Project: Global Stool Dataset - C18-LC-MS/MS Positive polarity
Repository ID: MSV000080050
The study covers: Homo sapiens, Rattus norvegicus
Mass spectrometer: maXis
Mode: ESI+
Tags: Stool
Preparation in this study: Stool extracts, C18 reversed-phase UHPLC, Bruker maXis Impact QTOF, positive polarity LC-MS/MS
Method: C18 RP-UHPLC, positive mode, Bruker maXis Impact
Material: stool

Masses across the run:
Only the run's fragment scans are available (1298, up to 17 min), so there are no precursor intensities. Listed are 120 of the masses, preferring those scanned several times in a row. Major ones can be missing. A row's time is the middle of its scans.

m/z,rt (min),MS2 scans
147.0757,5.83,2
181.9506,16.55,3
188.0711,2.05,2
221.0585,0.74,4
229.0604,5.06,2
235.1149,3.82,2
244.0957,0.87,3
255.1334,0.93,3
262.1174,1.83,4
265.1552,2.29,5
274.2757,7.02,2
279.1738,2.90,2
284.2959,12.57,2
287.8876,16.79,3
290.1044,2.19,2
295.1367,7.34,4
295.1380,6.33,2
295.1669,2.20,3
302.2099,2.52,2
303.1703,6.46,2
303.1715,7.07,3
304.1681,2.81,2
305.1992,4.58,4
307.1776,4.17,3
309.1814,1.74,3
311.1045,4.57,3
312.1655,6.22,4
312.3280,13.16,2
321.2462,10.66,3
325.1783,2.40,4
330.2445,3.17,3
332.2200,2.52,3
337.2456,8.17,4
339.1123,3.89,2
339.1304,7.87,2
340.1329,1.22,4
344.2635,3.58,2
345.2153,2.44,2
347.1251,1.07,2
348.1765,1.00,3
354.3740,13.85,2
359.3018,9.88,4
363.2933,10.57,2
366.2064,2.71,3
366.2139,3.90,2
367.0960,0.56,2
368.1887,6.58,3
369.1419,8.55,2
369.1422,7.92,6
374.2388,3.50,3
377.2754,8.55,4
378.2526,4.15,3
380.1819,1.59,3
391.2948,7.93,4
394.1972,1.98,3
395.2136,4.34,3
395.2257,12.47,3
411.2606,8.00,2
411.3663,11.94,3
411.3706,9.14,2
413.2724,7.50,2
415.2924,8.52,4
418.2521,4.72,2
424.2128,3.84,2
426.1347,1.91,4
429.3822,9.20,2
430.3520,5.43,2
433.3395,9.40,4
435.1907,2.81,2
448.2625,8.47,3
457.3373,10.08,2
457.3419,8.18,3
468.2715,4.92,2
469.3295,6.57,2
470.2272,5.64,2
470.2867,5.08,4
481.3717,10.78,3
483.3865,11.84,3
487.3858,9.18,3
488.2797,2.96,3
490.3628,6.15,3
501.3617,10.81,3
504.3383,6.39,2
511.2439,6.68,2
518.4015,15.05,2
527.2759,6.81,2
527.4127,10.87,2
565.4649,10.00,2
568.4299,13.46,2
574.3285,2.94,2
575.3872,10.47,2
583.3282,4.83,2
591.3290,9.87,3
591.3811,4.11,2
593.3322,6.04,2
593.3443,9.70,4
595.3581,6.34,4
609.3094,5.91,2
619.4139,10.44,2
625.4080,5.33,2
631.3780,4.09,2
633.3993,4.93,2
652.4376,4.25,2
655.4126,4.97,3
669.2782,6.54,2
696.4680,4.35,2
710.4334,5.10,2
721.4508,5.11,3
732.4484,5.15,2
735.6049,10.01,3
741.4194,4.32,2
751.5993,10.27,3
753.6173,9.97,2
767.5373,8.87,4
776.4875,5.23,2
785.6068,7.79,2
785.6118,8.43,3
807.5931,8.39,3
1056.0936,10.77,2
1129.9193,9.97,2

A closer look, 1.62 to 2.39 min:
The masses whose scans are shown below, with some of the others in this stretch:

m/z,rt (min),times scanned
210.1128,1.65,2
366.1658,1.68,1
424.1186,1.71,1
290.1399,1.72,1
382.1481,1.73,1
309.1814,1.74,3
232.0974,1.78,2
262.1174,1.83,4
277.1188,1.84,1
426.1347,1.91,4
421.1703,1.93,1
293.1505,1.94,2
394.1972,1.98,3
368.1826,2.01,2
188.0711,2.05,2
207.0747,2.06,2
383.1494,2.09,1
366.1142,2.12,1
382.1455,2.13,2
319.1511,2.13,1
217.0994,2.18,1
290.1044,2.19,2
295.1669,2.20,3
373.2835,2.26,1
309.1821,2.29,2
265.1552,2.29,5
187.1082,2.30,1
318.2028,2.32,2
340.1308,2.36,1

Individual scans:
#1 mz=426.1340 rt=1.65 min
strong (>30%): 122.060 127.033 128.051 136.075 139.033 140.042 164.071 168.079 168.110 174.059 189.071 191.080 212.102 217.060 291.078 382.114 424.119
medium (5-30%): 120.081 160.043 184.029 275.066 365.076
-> Fragments with one fitting formula: 120.081 C8H10N+. Possible markers: 120.081 (phenylalanine immonium). Formula: undetermined. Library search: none.

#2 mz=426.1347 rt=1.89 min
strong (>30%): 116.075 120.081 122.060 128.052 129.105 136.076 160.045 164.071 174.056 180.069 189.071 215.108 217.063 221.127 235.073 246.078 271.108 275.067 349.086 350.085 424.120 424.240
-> Tentative composition C23H21FNO6+.

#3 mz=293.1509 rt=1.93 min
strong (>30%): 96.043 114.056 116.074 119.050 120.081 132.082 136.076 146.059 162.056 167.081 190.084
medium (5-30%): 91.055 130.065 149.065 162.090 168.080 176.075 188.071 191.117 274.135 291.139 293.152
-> Fragments with one fitting formula: 130.065 C9H8N+, 120.081 C8H10N+, 91.055 C7H7+. Possible markers: 130.065 (indole methylene), 120.081 (phenylalanine immonium), 91.055 (benzyl or tropylium). Formula: undetermined. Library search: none.

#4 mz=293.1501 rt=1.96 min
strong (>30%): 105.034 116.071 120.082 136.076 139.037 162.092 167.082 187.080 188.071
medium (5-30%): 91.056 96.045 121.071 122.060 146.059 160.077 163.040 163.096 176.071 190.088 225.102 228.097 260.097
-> Fragments with one fitting formula: 120.082 C8H10N+, 116.071 C5H10NO2+, 96.045 C5H6NO+. Possible markers: 120.082 (phenylalanine immonium). Ranked ion formulas (unconfirmed): C15H21N2O4+, score 0.24. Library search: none.

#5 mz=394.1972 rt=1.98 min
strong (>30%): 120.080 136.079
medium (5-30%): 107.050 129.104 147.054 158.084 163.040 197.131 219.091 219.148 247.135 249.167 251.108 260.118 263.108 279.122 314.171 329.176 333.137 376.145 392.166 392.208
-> Fragments with one fitting formula: 107.050 C7H7O+. Formula: undetermined. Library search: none.

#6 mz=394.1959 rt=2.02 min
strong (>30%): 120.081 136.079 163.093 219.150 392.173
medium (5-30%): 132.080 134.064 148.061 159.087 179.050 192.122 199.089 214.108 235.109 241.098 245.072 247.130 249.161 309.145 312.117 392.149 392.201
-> Fragments with one fitting formula: 120.081 C8H10N+. Possible markers: 120.081 (phenylalanine immonium). Formula: undetermined. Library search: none.

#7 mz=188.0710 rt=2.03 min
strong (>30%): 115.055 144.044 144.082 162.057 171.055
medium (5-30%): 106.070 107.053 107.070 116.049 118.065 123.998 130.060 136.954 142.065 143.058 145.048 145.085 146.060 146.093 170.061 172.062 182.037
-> Tentative composition C11H10NO2+. Much of the strong signal is not assigned to this ion.

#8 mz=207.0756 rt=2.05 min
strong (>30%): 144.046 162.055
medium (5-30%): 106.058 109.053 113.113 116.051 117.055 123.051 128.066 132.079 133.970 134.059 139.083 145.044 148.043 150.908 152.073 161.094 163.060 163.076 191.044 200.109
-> Tentative composition C10H11N2O3+.

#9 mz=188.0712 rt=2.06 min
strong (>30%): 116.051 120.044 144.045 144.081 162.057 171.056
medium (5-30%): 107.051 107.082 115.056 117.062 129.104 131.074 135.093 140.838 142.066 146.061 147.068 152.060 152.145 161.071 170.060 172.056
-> Tentative composition C11H10NO2+. Much of the strong signal is not assigned to this ion.

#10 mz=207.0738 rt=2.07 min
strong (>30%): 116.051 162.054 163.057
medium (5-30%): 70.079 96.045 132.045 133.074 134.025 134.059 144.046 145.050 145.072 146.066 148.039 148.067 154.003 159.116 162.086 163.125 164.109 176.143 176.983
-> Precursor loses C2H2O3 to 133.074. Fragments with one fitting formula: 96.045 C5H6NO+. Formula: undetermined. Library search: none.

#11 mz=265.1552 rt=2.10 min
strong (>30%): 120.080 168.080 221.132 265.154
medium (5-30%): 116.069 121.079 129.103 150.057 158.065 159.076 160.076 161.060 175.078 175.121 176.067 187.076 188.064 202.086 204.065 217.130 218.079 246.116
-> Composition C14H21N2O3+; not identified further. A better scan would help confirm this.

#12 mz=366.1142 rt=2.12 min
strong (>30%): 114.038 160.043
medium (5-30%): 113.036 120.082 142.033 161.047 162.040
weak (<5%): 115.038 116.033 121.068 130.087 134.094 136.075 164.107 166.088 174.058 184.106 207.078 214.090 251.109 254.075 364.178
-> C16H20N3O5S+; most likely C16H19N3O5S as [M+H]+. No structure assigned. Class: Peptidomimetics.
Peaks: 162.040 = C5H8NO5+; 160.043 = C6H10NO2S+; 142.033 = C6H8NOS+; 114.038 = C5H8NS+
Candidates for C16H19N3O5S [M+H]+, with the chance of each: amoxicillin diketopiperazine, CC1(C)SC(C2NC(=O)C(c3ccc(O)cc3)NC2=O)NC1C(=O)O 18%; none of these 82%

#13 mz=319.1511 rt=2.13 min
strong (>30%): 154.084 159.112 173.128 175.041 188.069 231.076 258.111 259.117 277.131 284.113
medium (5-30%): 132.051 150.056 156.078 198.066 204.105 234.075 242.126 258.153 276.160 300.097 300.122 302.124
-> Precursor loses NH3 to 302.124, H2O + NH3 to 284.113. Formula: undetermined. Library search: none.

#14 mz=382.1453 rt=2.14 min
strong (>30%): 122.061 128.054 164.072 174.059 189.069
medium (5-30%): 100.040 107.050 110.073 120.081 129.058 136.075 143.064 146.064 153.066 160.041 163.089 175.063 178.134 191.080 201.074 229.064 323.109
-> C17H24N3O5S+; most likely C17H23N3O5S as [M+H]+. No structure assigned. Class: Carboxylic acids and derivatives.
Peaks: 229.064 = C9H13N2O3S+ (loss of C8H11NO2); 191.080 = C10H11N2O2+ (loss of C7H13NO3S); 178.134 = C10H16N3+; 174.059 = C7H12NO2S+; 163.089 = C6H15N2OS+; 160.041 = C6H10NO2S+; 153.066 = C7H9N2O2+; 146.064 = C6H12NOS+; 143.064 = C6H11N2S+; 136.075 = C8H10NO+; 128.054 = C6H10NS+; 122.061 = C7H8NO+; 120.081 = C8H10N+; 107.050 = C7H7O+; 100.040 = C4H6NO2+
Candidates for C17H23N3O5S [M+H]+, with the chance of each: CC(=O)NC(C(=O)NCC1NC(C(=O)O)C(C)(C)S1)c1ccc(O)cc1 (in silico) 16%; none of these 84%

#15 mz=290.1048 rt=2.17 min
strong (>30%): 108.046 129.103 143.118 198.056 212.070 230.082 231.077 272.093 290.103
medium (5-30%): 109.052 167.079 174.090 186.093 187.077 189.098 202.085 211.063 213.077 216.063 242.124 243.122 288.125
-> Precursor loses H2O to 272.093, C2H4O2 to 230.082. Formula: undetermined. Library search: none.

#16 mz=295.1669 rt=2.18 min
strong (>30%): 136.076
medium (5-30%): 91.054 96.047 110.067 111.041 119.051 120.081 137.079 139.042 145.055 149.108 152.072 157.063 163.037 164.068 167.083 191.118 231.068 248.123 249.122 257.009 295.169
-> [M+H]+ of C15H22N2O4; a weak lead is H-Leu-Tyr-OH, CC(C)CC(N)C(=O)NC(Cc1ccc(O)cc1)C(=O)O or something close to it. Class: Carboxylic acids and derivatives. A better scan would help confirm this.
Peaks: 249.122 = C13H17N2O3+ (loss of C2H6O); 191.118 = C11H15N2O+ (loss of C4H8O3); 149.108 = C9H13N2+ (loss of C6H10O4); 136.076 = C8H10NO+ (loss of C7H13NO3); 120.081 = C8H10N+ (loss of C7H13NO4); 91.054 = C7H7+

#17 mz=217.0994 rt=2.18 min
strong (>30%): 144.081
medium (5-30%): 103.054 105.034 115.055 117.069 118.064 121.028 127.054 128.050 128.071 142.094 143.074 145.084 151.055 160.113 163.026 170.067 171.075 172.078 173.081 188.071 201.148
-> Fragments with one fitting formula: 144.081 C10H10N+, 128.050 C9H6N+, 127.054 C10H7+, 115.055 C9H7+. Formula: undetermined. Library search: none.

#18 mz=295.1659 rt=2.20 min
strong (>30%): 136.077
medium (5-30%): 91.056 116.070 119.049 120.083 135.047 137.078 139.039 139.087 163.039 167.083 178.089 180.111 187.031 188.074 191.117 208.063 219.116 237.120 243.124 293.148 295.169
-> [M+H]+ of C15H22N2O4; a weak lead is H-Tyr-Leu-OH, CC(C)CC(NC(=O)C(N)Cc1ccc(O)cc1)C(=O)O or something close to it. Class: Carboxylic acids and derivatives.
Peaks: 191.117 = C11H15N2O+ (loss of C4H8O3); 163.039 = C9H7O3+ (loss of C6H16N2O); 139.087 = C7H11N2O+ (loss of C8H12O3); 139.039 = C7H7O3+ (loss of C8H16N2O); 136.077 = C8H10NO+ (loss of C7H13NO3); 119.049 = C8H7O+ (loss of C7H16N2O3); 116.070 = C5H10NO2+ (loss of C10H13NO2)

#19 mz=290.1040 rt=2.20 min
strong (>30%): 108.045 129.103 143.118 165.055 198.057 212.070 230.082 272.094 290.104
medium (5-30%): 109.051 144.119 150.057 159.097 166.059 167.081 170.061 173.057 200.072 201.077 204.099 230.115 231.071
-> Precursor loses H2O to 272.094, C2H4O2 to 230.082. Fragments with one fitting formula: 143.118 C7H15N2O+, 129.103 C6H13N2O+. Formula: undetermined. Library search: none.

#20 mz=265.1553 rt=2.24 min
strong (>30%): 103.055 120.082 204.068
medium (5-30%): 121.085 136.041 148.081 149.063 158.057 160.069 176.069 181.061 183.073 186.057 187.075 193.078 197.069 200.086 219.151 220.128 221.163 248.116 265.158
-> Tentative composition C14H21N2O3+.

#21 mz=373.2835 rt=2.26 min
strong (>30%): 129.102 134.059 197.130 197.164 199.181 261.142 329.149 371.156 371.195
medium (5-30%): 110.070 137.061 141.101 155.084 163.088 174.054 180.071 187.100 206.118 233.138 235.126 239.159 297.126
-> Tentative composition C18H37N4O4+. A better scan would help confirm this.

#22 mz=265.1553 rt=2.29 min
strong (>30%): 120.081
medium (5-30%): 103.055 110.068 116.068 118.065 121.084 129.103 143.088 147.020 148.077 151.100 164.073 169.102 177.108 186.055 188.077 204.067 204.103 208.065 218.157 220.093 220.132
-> Composition C14H21N2O3+; not identified further. A better scan would help confirm this.

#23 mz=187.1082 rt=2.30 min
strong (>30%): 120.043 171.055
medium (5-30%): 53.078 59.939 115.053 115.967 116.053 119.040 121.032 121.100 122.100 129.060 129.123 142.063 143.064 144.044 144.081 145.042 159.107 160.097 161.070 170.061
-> Precursor loses HCN to 160.097. Formula: undetermined. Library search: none.

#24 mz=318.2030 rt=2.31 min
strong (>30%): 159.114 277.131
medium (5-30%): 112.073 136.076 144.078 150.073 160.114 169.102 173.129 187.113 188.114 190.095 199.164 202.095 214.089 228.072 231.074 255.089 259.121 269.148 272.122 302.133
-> C14H28N3O5+; most likely C14H27N3O5 as [M+H]+. No structure assigned. A better scan would help confirm this.
Peaks: 269.148 = C13H21N2O4+; 187.113 = C13H15O+; 173.129 = C8H17N2O2+ (loss of C6H11NO3); 169.102 = C13H13+; 159.114 = C7H15N2O2+ (loss of C7H13NO3); 136.076 = C8H10NO+
Candidates for C14H27N3O5 [M+H]+, with the chance of each: Val-Ser-Ile, CCC(C)C(NC(=O)C(CO)NC(=O)C(N)C(C)C)C(=O)O 4%; Ser-Val-Ile, CCC(C)C(NC(=O)C(NC(=O)C(N)CO)C(C)C)C(=O)O 3%; Ser-Val-Leu, CC(C)CC(NC(=O)C(NC(=O)C(N)CO)C(C)C)C(=O)O 3%; none of these 90%

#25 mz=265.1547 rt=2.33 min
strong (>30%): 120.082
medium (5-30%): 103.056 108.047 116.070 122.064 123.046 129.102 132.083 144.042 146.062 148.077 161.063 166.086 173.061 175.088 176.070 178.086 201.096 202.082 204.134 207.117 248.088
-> Tentative composition C14H21N2O3+.

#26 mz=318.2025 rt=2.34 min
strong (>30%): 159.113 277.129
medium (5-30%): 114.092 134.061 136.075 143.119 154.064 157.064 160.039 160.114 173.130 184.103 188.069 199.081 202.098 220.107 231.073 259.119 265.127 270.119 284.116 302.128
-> C14H28N3O5+; most likely C14H27N3O5 as [M+H]+. No structure assigned. A better scan would help confirm this.
Peaks: 220.107 = C11H14N3O2+; 202.098 = C11H12N3O+; 160.039 = C9H6NO2+; 159.113 = C7H15N2O2+ (loss of C7H13NO3); 157.064 = C11H9O+; 154.064 = C11H8N+; 136.075 = C8H10NO+; 134.061 = C8H8NO+; 114.092 = C6H12NO+
Candidates for C14H27N3O5 [M+H]+, with the chance of each: Val-Ser-Ile, CCC(C)C(NC(=O)C(CO)NC(=O)C(N)C(C)C)C(=O)O 4%; Ser-Val-Ile, CCC(C)C(NC(=O)C(NC(=O)C(N)CO)C(C)C)C(=O)O 3%; Ser-Val-Leu, CC(C)CC(NC(=O)C(NC(=O)C(N)CO)C(C)C)C(=O)O 3%; none of these 90%

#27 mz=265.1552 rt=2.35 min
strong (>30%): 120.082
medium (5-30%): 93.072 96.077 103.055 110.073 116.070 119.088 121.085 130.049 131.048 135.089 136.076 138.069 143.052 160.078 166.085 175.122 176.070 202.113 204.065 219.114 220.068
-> C14H21N2O3+; most likely C14H20N2O3 as [M+H]+. No structure assigned. Class: Carboxylic acids and derivatives.
Peaks: 176.070 = C10H10NO2+ (loss of C4H11NO); 175.122 = C11H15N2+ (loss of C3H6O3); 166.085 = C9H12NO2+ (loss of C5H9NO); 136.076 = C8H10NO+ (loss of C6H11NO2); 131.048 = C9H7O+ (loss of C5H14N2O2); 130.049 = C5H8NO3+ (loss of C9H13N); 120.082 = C8H10N+ (loss of C6H11NO3); 116.070 = C5H10NO2+ (loss of C9H11NO); 103.055 = C8H7+ (loss of C6H14N2O3)

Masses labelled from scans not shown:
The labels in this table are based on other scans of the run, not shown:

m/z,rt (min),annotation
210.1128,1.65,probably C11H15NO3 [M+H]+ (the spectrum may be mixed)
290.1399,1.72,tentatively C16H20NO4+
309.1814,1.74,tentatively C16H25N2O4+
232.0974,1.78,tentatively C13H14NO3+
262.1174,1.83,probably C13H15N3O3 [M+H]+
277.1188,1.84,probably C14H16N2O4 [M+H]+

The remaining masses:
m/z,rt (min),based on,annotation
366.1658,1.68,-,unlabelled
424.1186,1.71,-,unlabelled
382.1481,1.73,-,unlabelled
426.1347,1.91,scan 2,tentatively C23H21FNO6+
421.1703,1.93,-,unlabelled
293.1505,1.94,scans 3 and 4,unlabelled
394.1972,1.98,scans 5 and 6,unlabelled
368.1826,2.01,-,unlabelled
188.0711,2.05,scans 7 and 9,tentatively C11H10NO2+ (the spectrum may be mixed)
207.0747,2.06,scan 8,tentatively C10H11N2O3+
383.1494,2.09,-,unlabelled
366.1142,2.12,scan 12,probably C16H19N3O5S [M+H]+
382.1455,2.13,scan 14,probably C17H23N3O5S [M+H]+
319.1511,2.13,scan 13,unlabelled
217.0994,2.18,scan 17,unlabelled
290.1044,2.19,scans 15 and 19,unlabelled
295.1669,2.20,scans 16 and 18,"tentatively H-Leu-Tyr-OH or an isomer, C15H22N2O4 [M+H]+"
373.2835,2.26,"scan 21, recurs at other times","tentatively C18H37N4O4+ (perhaps background, or a peak's tail)"
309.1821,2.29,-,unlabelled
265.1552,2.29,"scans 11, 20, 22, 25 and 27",probably C14H20N2O3 [M+H]+
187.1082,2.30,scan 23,unlabelled
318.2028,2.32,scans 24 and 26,probably C14H27N3O5 [M+H]+
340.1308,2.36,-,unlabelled